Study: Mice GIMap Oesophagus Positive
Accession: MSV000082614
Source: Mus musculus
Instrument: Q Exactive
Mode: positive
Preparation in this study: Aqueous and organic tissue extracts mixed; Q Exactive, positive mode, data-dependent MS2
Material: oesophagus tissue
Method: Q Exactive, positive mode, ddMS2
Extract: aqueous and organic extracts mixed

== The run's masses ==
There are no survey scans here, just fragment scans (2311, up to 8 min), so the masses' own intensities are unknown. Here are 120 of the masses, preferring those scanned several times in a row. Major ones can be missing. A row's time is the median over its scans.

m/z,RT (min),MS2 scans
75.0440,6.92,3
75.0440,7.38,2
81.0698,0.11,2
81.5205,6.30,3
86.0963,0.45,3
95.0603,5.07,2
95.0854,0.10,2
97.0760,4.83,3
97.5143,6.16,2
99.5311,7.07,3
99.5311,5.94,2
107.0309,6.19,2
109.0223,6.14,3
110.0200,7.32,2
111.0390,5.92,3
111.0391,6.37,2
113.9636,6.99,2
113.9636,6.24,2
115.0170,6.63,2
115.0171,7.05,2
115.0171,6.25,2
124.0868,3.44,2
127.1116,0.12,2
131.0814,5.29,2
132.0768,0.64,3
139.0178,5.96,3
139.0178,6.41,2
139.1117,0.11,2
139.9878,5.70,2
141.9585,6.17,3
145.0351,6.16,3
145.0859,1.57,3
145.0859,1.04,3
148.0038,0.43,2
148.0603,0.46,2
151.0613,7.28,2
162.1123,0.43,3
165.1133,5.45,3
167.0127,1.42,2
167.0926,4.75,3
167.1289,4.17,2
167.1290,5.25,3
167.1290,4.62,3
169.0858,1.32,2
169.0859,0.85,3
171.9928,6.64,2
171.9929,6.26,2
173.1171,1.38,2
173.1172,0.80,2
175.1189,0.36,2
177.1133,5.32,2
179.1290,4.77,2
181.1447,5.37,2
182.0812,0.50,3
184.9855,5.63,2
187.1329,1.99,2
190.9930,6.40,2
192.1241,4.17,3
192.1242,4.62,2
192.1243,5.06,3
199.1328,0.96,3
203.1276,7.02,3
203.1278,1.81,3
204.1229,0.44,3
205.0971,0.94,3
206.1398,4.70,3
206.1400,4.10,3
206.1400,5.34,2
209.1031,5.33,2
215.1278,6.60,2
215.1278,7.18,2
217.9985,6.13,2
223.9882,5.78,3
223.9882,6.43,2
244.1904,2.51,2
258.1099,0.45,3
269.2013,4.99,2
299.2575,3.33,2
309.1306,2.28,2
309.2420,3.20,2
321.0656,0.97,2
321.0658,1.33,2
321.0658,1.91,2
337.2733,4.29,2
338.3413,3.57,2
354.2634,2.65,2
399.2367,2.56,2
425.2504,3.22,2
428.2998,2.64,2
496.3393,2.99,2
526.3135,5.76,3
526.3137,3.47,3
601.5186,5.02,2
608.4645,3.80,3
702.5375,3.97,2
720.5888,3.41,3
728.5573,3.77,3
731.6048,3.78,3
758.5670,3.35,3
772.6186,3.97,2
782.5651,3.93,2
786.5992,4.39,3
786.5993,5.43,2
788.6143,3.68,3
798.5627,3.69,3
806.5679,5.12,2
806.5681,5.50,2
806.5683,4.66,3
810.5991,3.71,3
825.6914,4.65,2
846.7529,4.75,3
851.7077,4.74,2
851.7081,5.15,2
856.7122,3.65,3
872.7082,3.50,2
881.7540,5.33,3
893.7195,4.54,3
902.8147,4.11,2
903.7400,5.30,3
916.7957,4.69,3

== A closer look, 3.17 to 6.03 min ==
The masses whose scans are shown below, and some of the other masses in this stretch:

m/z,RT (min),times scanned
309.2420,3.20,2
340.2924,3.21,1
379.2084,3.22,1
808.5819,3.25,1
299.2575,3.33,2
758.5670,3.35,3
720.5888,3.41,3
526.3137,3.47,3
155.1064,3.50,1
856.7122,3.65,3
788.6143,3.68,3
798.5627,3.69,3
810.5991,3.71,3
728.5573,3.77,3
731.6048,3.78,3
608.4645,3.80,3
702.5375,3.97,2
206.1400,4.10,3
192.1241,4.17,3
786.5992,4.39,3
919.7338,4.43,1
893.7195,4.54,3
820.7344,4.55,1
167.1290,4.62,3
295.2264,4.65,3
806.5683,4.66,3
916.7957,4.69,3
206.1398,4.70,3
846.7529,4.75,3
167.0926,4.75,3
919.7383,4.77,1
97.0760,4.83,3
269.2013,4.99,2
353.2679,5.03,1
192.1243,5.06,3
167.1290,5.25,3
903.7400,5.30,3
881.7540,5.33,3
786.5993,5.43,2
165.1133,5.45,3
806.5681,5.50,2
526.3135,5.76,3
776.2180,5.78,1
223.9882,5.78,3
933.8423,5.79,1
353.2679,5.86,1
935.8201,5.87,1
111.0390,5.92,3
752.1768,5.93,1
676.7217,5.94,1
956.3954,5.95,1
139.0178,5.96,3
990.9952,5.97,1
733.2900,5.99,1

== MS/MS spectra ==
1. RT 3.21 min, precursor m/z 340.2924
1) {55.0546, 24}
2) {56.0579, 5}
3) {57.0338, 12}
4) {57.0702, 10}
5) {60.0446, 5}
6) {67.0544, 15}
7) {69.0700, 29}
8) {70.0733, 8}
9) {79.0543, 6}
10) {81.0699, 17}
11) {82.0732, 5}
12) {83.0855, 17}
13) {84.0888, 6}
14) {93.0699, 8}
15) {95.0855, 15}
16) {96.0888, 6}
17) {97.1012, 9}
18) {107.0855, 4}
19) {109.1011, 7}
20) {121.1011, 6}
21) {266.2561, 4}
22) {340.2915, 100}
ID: Small ions: 121.1011 C9H13+, 109.1011 C8H13+, 107.0855 C8H11+, 97.1012 C7H13+, 95.0855 C7H11+, 93.0699 C7H9+, 83.0855 C6H11+, 81.0699 C6H9+, 79.0543 C6H7+, 69.0700 C5H9+, 67.0544 C5H7+, 60.0446 C2H6NO+, 57.0702 C4H9+, 57.0338 C3H5O+, 55.0546 C4H7+. Formula: undetermined. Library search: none.

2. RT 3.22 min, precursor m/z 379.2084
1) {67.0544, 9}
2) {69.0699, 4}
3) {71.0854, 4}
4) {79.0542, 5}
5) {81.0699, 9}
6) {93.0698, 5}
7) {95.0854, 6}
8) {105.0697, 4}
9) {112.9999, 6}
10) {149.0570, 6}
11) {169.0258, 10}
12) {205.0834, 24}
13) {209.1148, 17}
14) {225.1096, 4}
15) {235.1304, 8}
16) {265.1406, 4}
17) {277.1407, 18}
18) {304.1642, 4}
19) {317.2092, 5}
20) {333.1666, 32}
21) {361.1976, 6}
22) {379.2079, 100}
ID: A weak lead: FA 18:3;O4 methyl ester, C19H32O6, [M+Na]+. Estimated probability 0.54.
Peak formulas, by exact mass: m/z 379.2079 C19H32NaO6+ precursor | m/z 361.1976 C19H30NaO5+ (loss of H2O) | m/z 333.1666 C17H26NaO5+ (loss of C2H6O) | m/z 317.2092 C18H30NaO3+ (loss of CH2O3) | m/z 304.1642 C16H25NaO4+• | m/z 277.1407 C14H22NaO4+ | m/z 265.1406 C13H22NaO4+ | m/z 235.1304 C12H20NaO3+ | m/z 225.1096 C10H18NaO4+ | m/z 209.1148 C10H18NaO3+ | m/z 205.0834 C10H14NaO3+ | m/z 149.0570 C7H10NaO2+ | m/z 105.0697 C8H9+ | m/z 95.0854 C7H11+ | m/z 93.0698 C7H9+ | m/z 81.0699 C6H9+ | m/z 79.0542 C6H7+ | m/z 71.0854 C5H11+ | m/z 69.0699 C5H9+ | m/z 67.0544 C5H7+

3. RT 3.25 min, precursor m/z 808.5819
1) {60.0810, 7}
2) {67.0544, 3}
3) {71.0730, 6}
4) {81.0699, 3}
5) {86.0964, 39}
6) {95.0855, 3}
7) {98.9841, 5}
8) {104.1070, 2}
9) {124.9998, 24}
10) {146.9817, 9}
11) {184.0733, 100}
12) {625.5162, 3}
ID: Best ion formula, uncertain: C44H84NNaO8P+. Estimated probability 0.52.
Peak formulas, by exact mass: m/z 146.9817 C2H5NaO4P+ | m/z 86.0964 C5H12N+ | m/z 60.0810 C3H10N+

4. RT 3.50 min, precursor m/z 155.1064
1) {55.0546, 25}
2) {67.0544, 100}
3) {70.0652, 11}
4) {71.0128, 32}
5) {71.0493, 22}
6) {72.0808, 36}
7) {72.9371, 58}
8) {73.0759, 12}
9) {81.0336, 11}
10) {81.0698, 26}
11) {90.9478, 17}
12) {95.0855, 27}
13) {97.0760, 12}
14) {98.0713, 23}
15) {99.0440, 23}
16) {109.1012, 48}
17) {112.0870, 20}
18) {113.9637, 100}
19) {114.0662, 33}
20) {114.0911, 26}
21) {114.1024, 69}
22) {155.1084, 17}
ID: Precursor loses CH2O2 to 109.1012, C4H8 to 99.0440, C2H4O2 to 95.0855. Small ions: 114.1024 C5H12N3+, 114.0911 C6H12NO+, 114.0662 C4H8N3O+, 112.0870 C5H10N3+, 109.1012 C8H13+, 99.0440 C5H7O2+, 98.0713 C4H8N3+, 97.0760 C5H9N2+, 95.0855 C7H11+, 81.0698 C6H9+, 81.0336 C5H5O+, 71.0493 C4H7O+, 71.0128 C3H3O2+, 67.0544 C5H7+, 55.0546 C4H7+. Formula: undetermined. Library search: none.

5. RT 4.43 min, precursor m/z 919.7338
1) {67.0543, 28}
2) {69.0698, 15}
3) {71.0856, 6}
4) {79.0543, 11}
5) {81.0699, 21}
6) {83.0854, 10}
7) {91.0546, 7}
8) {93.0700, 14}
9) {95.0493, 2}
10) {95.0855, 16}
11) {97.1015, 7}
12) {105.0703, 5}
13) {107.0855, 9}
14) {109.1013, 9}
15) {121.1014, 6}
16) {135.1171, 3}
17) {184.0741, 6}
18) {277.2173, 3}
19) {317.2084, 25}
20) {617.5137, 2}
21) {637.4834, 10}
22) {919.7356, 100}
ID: Best ion formula, uncertain: C57H100NaO7+.
Peak formulas, by exact mass: m/z 919.7356 C57H100NaO7+ precursor | m/z 637.4834 C41H65O5+ | m/z 617.5137 C39H69O5+ | m/z 317.2084 C18H30NaO3+ | m/z 135.1171 C10H15+ | m/z 121.1014 C9H13+ | m/z 109.1013 C8H13+ | m/z 107.0855 C8H11+ | m/z 105.0703 C8H9+ | m/z 97.1015 C7H13+ | m/z 95.0855 C7H11+ | m/z 95.0493 C6H7O+ | m/z 93.0700 C7H9+ | m/z 91.0546 C7H7+ | m/z 83.0854 C6H11+ | m/z 81.0699 C6H9+ | m/z 79.0543 C6H7+ | m/z 71.0856 C5H11+ | m/z 69.0698 C5H9+ | m/z 67.0543 C5H7+

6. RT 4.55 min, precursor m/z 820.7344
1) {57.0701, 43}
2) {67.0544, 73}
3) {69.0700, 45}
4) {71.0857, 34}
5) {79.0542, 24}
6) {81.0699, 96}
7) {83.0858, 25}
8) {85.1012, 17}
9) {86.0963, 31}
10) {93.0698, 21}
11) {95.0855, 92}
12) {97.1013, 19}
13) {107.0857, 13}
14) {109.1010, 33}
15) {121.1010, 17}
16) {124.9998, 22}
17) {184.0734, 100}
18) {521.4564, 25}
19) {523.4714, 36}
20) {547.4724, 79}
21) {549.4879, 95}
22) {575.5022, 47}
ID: Small ions: 121.1010 C9H13+, 109.1010 C8H13+, 107.0857 C8H11+, 97.1013 C7H13+, 95.0855 C7H11+, 93.0698 C7H9+, 86.0963 C5H12N+, 85.1012 C6H13+, 83.0858 C6H11+, 81.0699 C6H9+, 79.0542 C6H7+, 71.0857 C5H11+, 69.0700 C5H9+, 67.0544 C5H7+, 57.0701 C4H9+. Formula: undetermined. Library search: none.

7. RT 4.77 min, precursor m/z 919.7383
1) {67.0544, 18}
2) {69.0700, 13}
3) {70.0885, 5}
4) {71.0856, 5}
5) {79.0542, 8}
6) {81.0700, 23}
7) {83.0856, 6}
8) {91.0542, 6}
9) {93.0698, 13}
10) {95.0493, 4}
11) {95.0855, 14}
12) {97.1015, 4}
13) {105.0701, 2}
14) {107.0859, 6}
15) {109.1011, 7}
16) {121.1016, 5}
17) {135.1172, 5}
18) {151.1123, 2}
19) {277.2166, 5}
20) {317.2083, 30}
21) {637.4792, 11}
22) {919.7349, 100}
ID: Best ion formula, uncertain: C57H100NaO7+.
Peak formulas, by exact mass: m/z 919.7349 C57H100NaO7+ precursor | m/z 637.4792 C39H66NaO5+ | m/z 317.2083 C18H30NaO3+ | m/z 277.2166 C18H29O2+ | m/z 151.1123 C10H15O+ | m/z 135.1172 C10H15+ | m/z 121.1016 C9H13+ | m/z 109.1011 C8H13+ | m/z 107.0859 C8H11+ | m/z 105.0701 C8H9+ | m/z 97.1015 C7H13+ | m/z 95.0855 C7H11+ | m/z 95.0493 C6H7O+ | m/z 93.0698 C7H9+ | m/z 91.0542 C7H7+ | m/z 83.0856 C6H11+ | m/z 81.0700 C6H9+ | m/z 79.0542 C6H7+ | m/z 71.0856 C5H11+ | m/z 69.0700 C5H9+ | m/z 67.0544 C5H7+

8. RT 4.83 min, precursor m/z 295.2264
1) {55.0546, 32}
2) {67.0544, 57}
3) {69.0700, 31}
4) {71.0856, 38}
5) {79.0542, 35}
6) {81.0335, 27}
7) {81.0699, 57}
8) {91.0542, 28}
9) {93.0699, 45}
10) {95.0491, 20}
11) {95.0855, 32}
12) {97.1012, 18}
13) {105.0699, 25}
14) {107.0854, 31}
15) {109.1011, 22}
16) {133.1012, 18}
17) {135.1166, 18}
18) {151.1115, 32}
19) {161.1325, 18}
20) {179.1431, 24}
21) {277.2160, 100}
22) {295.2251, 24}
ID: C18H31O3+; most likely C18H30O3 as [M+H]+. No structure assigned. Estimated probability 0.98. Likely class: Fatty Acyls.
Peak formulas, by exact mass: m/z 295.2251 C18H31O3+ precursor | m/z 277.2160 C18H29O2+ (loss of H2O) | m/z 179.1431 C12H19O+ | m/z 161.1325 C12H17+ | m/z 151.1115 C10H15O+ | m/z 135.1166 C10H15+ | m/z 133.1012 C10H13+ | m/z 109.1011 C8H13+ | m/z 107.0854 C8H11+ | m/z 105.0699 C8H9+ | m/z 97.1012 C7H13+ | m/z 95.0855 C7H11+ | m/z 95.0491 C6H7O+ | m/z 93.0699 C7H9+ | m/z 91.0542 C7H7+ | m/z 81.0699 C6H9+ | m/z 81.0335 C5H5O+ | m/z 79.0542 C6H7+ | m/z 71.0856 C5H11+ | m/z 69.0700 C5H9+ | m/z 67.0544 C5H7+ | m/z 55.0546 C4H7+

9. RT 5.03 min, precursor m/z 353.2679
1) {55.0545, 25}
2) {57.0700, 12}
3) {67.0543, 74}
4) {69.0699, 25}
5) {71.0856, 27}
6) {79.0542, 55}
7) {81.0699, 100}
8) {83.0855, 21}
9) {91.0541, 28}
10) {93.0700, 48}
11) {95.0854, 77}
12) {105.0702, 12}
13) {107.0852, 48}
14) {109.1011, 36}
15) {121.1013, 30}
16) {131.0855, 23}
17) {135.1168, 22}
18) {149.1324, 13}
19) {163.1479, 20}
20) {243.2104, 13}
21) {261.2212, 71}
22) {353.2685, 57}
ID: A weak lead: MG 18:3, C21H36O4, [M+H]+. Estimated probability 0.56.
Peak formulas, by exact mass: m/z 353.2685 C21H37O4+ precursor | m/z 261.2212 C18H29O+ (loss of C3H8O3) | m/z 243.2104 C18H27+ | m/z 163.1479 C12H19+ | m/z 149.1324 C11H17+ | m/z 135.1168 C10H15+ | m/z 131.0855 C10H11+ | m/z 121.1013 C9H13+ | m/z 109.1011 C8H13+ | m/z 107.0852 C8H11+ | m/z 105.0702 C8H9+ | m/z 95.0854 C7H11+ | m/z 93.0700 C7H9+ | m/z 91.0541 C7H7+ | m/z 83.0855 C6H11+ | m/z 81.0699 C6H9+ | m/z 79.0542 C6H7+ | m/z 71.0856 C5H11+ | m/z 69.0699 C5H9+ | m/z 67.0543 C5H7+ | m/z 57.0700 C4H9+ | m/z 55.0545 C4H7+

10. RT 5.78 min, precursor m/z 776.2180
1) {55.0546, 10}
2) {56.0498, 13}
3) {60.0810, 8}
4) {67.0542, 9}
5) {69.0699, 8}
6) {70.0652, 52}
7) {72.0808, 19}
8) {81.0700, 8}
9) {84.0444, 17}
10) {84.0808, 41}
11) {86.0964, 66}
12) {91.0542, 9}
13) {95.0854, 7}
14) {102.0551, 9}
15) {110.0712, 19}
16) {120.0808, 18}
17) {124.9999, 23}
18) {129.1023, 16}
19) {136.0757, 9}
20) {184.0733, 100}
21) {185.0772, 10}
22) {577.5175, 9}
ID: Small ions: 136.0757 C8H10NO+, 129.1023 C6H13N2O+, 120.0808 C8H10N+, 110.0712 C5H8N3+, 102.0551 C4H8NO2+, 95.0854 C7H11+, 91.0542 C7H7+, 86.0964 C5H12N+, 84.0808 C5H10N+, 84.0444 C4H6NO+, 81.0700 C6H9+, 72.0808 C4H10N+, 70.0652 C4H8N+, 69.0699 C5H9+, 67.0542 C5H7+, 60.0810 C3H10N+, 56.0498 C3H6N+, 55.0546 C4H7+. Often a marker: 120.0808 (phenylalanine immonium), 110.0712 (histidine immonium), 84.0808 (lysine or pipecolate immonium); isomers are possible. Formula: undetermined. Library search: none.

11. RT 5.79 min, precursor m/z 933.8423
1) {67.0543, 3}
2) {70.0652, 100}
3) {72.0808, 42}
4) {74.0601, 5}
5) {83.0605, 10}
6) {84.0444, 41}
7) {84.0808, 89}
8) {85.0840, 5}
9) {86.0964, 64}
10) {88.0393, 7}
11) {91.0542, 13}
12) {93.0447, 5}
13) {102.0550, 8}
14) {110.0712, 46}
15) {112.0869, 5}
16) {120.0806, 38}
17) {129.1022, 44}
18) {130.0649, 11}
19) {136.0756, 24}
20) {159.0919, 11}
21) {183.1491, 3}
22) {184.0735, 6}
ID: Small ions: 159.0919 C10H11N2+, 136.0756 C8H10NO+, 130.0649 C9H8N+, 129.1022 C6H13N2O+, 120.0806 C8H10N+, 112.0869 C5H10N3+, 110.0712 C5H8N3+, 102.0550 C4H8NO2+, 93.0447 C5H5N2+, 91.0542 C7H7+, 88.0393 C3H6NO2+, 86.0964 C5H12N+, 84.0808 C5H10N+, 84.0444 C4H6NO+, 83.0605 C4H7N2+, 74.0601 C3H8NO+, 72.0808 C4H10N+, 70.0652 C4H8N+. Often a marker: 136.0756 (tyrosine immonium), 120.0806 (phenylalanine immonium), 110.0712 (histidine immonium); isomers are possible. Formula: undetermined. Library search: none.

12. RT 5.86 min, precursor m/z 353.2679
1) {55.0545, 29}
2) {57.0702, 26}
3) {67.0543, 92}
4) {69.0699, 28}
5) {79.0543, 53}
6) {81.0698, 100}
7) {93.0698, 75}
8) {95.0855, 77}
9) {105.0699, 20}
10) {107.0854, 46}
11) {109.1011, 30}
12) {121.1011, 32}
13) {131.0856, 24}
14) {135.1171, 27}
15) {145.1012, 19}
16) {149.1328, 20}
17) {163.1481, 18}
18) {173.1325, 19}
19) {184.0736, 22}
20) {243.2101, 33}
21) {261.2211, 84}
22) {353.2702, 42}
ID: A weak lead: MG 18:3, C21H36O4, [M+H]+. Estimated probability 0.57.
Peak formulas, by exact mass: m/z 353.2702 C21H37O4+ precursor | m/z 261.2211 C18H29O+ (loss of C3H8O3) | m/z 243.2101 C18H27+ | m/z 173.1325 C13H17+ | m/z 163.1481 C12H19+ | m/z 149.1328 C11H17+ | m/z 145.1012 C11H13+ | m/z 135.1171 C10H15+ | m/z 131.0856 C10H11+ | m/z 121.1011 C9H13+ | m/z 109.1011 C8H13+ | m/z 107.0854 C8H11+ | m/z 105.0699 C8H9+ | m/z 95.0855 C7H11+ | m/z 93.0698 C7H9+ | m/z 81.0698 C6H9+ | m/z 79.0543 C6H7+ | m/z 69.0699 C5H9+ | m/z 67.0543 C5H7+ | m/z 57.0702 C4H9+ | m/z 55.0545 C4H7+

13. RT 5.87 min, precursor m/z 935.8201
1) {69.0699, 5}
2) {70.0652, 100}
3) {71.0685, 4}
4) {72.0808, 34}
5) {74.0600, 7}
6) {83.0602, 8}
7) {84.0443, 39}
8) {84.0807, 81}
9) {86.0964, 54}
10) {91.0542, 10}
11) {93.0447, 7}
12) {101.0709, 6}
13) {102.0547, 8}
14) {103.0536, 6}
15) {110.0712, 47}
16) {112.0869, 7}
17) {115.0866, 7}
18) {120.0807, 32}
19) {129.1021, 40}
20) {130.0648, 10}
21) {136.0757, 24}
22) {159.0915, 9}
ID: Small ions: 159.0915 C10H11N2+, 136.0757 C8H10NO+, 130.0648 C9H8N+, 129.1021 C6H13N2O+, 120.0807 C8H10N+, 115.0866 C5H11N2O+, 112.0869 C5H10N3+, 110.0712 C5H8N3+, 102.0547 C4H8NO2+, 101.0709 C4H9N2O+, 93.0447 C5H5N2+, 91.0542 C7H7+, 86.0964 C5H12N+, 84.0807 C5H10N+, 84.0443 C4H6NO+, 83.0602 C4H7N2+, 74.0600 C3H8NO+, 72.0808 C4H10N+, 70.0652 C4H8N+. Often a marker: 136.0757 (tyrosine immonium), 120.0807 (phenylalanine immonium), 110.0712 (histidine immonium); isomers are possible. Formula: undetermined. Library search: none.

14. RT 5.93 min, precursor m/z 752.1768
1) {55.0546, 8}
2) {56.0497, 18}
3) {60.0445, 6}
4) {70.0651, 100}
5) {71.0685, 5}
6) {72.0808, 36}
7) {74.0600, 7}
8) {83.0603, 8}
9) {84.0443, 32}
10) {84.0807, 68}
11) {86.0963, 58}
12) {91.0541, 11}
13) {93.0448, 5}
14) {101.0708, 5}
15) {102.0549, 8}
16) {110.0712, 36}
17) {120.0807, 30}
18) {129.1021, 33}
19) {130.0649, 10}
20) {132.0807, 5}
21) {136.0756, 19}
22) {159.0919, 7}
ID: Small ions: 159.0919 C10H11N2+, 136.0756 C8H10NO+, 130.0649 C9H8N+, 129.1021 C6H13N2O+, 120.0807 C8H10N+, 110.0712 C5H8N3+, 102.0549 C4H8NO2+, 101.0708 C4H9N2O+, 91.0541 C7H7+, 86.0963 C5H12N+, 84.0807 C5H10N+, 84.0443 C4H6NO+, 83.0603 C4H7N2+, 74.0600 C3H8NO+, 72.0808 C4H10N+, 70.0651 C4H8N+, 60.0445 C2H6NO+, 56.0497 C3H6N+, 55.0546 C4H7+. Often a marker: 136.0756 (tyrosine immonium), 120.0807 (phenylalanine immonium), 110.0712 (histidine immonium); isomers are possible. Formula: undetermined. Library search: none.

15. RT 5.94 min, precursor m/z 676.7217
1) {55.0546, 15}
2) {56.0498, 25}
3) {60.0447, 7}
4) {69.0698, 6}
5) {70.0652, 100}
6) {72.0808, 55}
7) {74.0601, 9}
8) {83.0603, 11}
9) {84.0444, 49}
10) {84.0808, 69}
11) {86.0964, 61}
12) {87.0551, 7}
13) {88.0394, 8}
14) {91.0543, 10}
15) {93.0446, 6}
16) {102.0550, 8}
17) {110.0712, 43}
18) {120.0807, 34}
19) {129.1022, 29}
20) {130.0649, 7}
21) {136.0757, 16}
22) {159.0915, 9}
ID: Small ions: 159.0915 C10H11N2+, 136.0757 C8H10NO+, 130.0649 C9H8N+, 129.1022 C6H13N2O+, 120.0807 C8H10N+, 110.0712 C5H8N3+, 102.0550 C4H8NO2+, 93.0446 C5H5N2+, 91.0543 C7H7+, 88.0394 C3H6NO2+, 87.0551 C3H7N2O+, 86.0964 C5H12N+, 84.0808 C5H10N+, 84.0444 C4H6NO+, 83.0603 C4H7N2+, 74.0601 C3H8NO+, 72.0808 C4H10N+, 70.0652 C4H8N+, 69.0698 C5H9+, 60.0447 C2H6NO+, 56.0498 C3H6N+, 55.0546 C4H7+. Often a marker: 136.0757 (tyrosine immonium), 120.0807 (phenylalanine immonium), 110.0712 (histidine immonium); isomers are possible. Formula: undetermined. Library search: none.

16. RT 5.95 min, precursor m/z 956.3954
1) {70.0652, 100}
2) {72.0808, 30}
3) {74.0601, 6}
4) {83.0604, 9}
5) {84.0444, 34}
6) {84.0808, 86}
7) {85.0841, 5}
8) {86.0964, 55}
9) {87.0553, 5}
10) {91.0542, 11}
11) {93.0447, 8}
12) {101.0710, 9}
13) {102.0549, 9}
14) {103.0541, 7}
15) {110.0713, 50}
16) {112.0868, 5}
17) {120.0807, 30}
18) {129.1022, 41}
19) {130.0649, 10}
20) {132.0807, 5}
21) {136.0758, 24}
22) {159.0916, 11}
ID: Small ions: 159.0916 C10H11N2+, 136.0758 C8H10NO+, 132.0807 C9H10N+, 130.0649 C9H8N+, 129.1022 C6H13N2O+, 120.0807 C8H10N+, 112.0868 C5H10N3+, 110.0713 C5H8N3+, 103.0541 C8H7+, 102.0549 C4H8NO2+, 101.0710 C4H9N2O+, 93.0447 C5H5N2+, 91.0542 C7H7+, 87.0553 C3H7N2O+, 86.0964 C5H12N+, 84.0808 C5H10N+, 84.0444 C4H6NO+, 83.0604 C4H7N2+, 74.0601 C3H8NO+, 72.0808 C4H10N+, 70.0652 C4H8N+. Often a marker: 136.0758 (tyrosine immonium), 120.0807 (phenylalanine immonium), 110.0713 (histidine immonium); isomers are possible. Formula: undetermined. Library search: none.

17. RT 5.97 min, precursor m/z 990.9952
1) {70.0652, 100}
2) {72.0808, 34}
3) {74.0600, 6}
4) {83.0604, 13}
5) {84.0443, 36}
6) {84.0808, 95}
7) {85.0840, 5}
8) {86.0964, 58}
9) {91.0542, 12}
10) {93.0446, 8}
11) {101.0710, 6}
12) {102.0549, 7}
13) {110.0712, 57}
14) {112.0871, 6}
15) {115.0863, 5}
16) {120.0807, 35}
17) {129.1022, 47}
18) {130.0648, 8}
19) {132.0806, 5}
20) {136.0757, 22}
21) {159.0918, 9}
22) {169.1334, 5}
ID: Small ions: 159.0918 C10H11N2+, 136.0757 C8H10NO+, 132.0806 C9H10N+, 130.0648 C9H8N+, 129.1022 C6H13N2O+, 120.0807 C8H10N+, 112.0871 C5H10N3+, 110.0712 C5H8N3+, 102.0549 C4H8NO2+, 101.0710 C4H9N2O+, 93.0446 C5H5N2+, 91.0542 C7H7+, 86.0964 C5H12N+, 84.0808 C5H10N+, 84.0443 C4H6NO+, 83.0604 C4H7N2+, 74.0600 C3H8NO+, 72.0808 C4H10N+, 70.0652 C4H8N+. Often a marker: 136.0757 (tyrosine immonium), 120.0807 (phenylalanine immonium), 110.0712 (histidine immonium); isomers are possible. Formula: undetermined. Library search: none.

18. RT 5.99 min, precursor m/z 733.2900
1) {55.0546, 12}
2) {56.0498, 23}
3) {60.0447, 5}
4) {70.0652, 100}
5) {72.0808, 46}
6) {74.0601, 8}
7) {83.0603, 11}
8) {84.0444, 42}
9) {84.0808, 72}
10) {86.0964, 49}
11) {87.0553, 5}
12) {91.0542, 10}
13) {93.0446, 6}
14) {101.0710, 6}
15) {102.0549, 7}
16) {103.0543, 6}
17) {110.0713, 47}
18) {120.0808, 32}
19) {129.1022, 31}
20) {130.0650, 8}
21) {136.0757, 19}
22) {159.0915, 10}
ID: Small ions: 159.0915 C10H11N2+, 136.0757 C8H10NO+, 130.0650 C9H8N+, 129.1022 C6H13N2O+, 120.0808 C8H10N+, 110.0713 C5H8N3+, 103.0543 C8H7+, 102.0549 C4H8NO2+, 101.0710 C4H9N2O+, 93.0446 C5H5N2+, 91.0542 C7H7+, 87.0553 C3H7N2O+, 86.0964 C5H12N+, 84.0808 C5H10N+, 84.0444 C4H6NO+, 83.0603 C4H7N2+, 74.0601 C3H8NO+, 72.0808 C4H10N+, 70.0652 C4H8N+, 60.0447 C2H6NO+, 56.0498 C3H6N+, 55.0546 C4H7+. Often a marker: 136.0757 (tyrosine immonium), 120.0808 (phenylalanine immonium), 110.0713 (histidine immonium); isomers are possible. Formula: undetermined. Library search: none.

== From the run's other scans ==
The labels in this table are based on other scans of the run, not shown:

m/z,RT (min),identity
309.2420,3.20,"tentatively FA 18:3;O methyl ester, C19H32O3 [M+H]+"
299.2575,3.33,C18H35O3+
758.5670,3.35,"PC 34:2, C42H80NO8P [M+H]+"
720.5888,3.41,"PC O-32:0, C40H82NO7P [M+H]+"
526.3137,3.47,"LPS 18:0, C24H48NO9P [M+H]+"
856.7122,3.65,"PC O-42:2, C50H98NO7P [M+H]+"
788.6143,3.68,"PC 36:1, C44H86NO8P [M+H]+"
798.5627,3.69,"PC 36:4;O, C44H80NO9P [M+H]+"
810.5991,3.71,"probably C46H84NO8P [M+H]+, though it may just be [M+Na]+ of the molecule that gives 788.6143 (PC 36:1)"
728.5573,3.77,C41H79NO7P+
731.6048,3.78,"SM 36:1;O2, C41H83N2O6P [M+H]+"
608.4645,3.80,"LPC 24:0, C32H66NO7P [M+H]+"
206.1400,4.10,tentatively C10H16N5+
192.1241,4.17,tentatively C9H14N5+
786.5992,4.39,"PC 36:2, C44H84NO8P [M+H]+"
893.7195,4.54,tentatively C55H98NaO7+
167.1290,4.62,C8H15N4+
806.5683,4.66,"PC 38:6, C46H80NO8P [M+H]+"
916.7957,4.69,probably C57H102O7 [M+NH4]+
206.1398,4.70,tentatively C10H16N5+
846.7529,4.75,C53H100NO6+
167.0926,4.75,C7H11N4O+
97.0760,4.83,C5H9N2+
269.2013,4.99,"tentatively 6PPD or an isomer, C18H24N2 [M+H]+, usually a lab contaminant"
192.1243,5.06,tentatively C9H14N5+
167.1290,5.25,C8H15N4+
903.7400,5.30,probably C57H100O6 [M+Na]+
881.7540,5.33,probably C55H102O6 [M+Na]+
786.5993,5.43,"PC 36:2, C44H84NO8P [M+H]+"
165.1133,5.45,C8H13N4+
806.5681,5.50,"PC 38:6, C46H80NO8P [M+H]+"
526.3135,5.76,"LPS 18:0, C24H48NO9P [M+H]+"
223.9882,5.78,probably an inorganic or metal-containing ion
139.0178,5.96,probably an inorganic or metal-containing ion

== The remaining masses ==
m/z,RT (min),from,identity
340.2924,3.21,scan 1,unassigned
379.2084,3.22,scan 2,"tentatively FA 18:3;O4 methyl ester, C19H32O6 [M+Na]+"
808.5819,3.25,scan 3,tentatively C44H84NNaO8P+
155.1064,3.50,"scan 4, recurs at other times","unassigned (perhaps background, or a peak's tail)"
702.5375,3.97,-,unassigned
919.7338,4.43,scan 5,tentatively C57H100NaO7+
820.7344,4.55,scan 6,unassigned
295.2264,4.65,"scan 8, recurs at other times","probably C18H30O3 [M+H]+ (perhaps background, or a peak's tail)"
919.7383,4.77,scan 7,tentatively C57H100NaO7+
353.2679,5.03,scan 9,"tentatively MG 18:3, C21H36O4 [M+H]+"
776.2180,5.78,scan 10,unassigned
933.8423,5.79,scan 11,unassigned
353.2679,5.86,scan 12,"tentatively MG 18:3, C21H36O4 [M+H]+"
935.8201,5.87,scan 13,unassigned
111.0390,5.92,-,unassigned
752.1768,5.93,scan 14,unassigned
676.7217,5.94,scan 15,unassigned
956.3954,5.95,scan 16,unassigned
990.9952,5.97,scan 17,unassigned
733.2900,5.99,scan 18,unassigned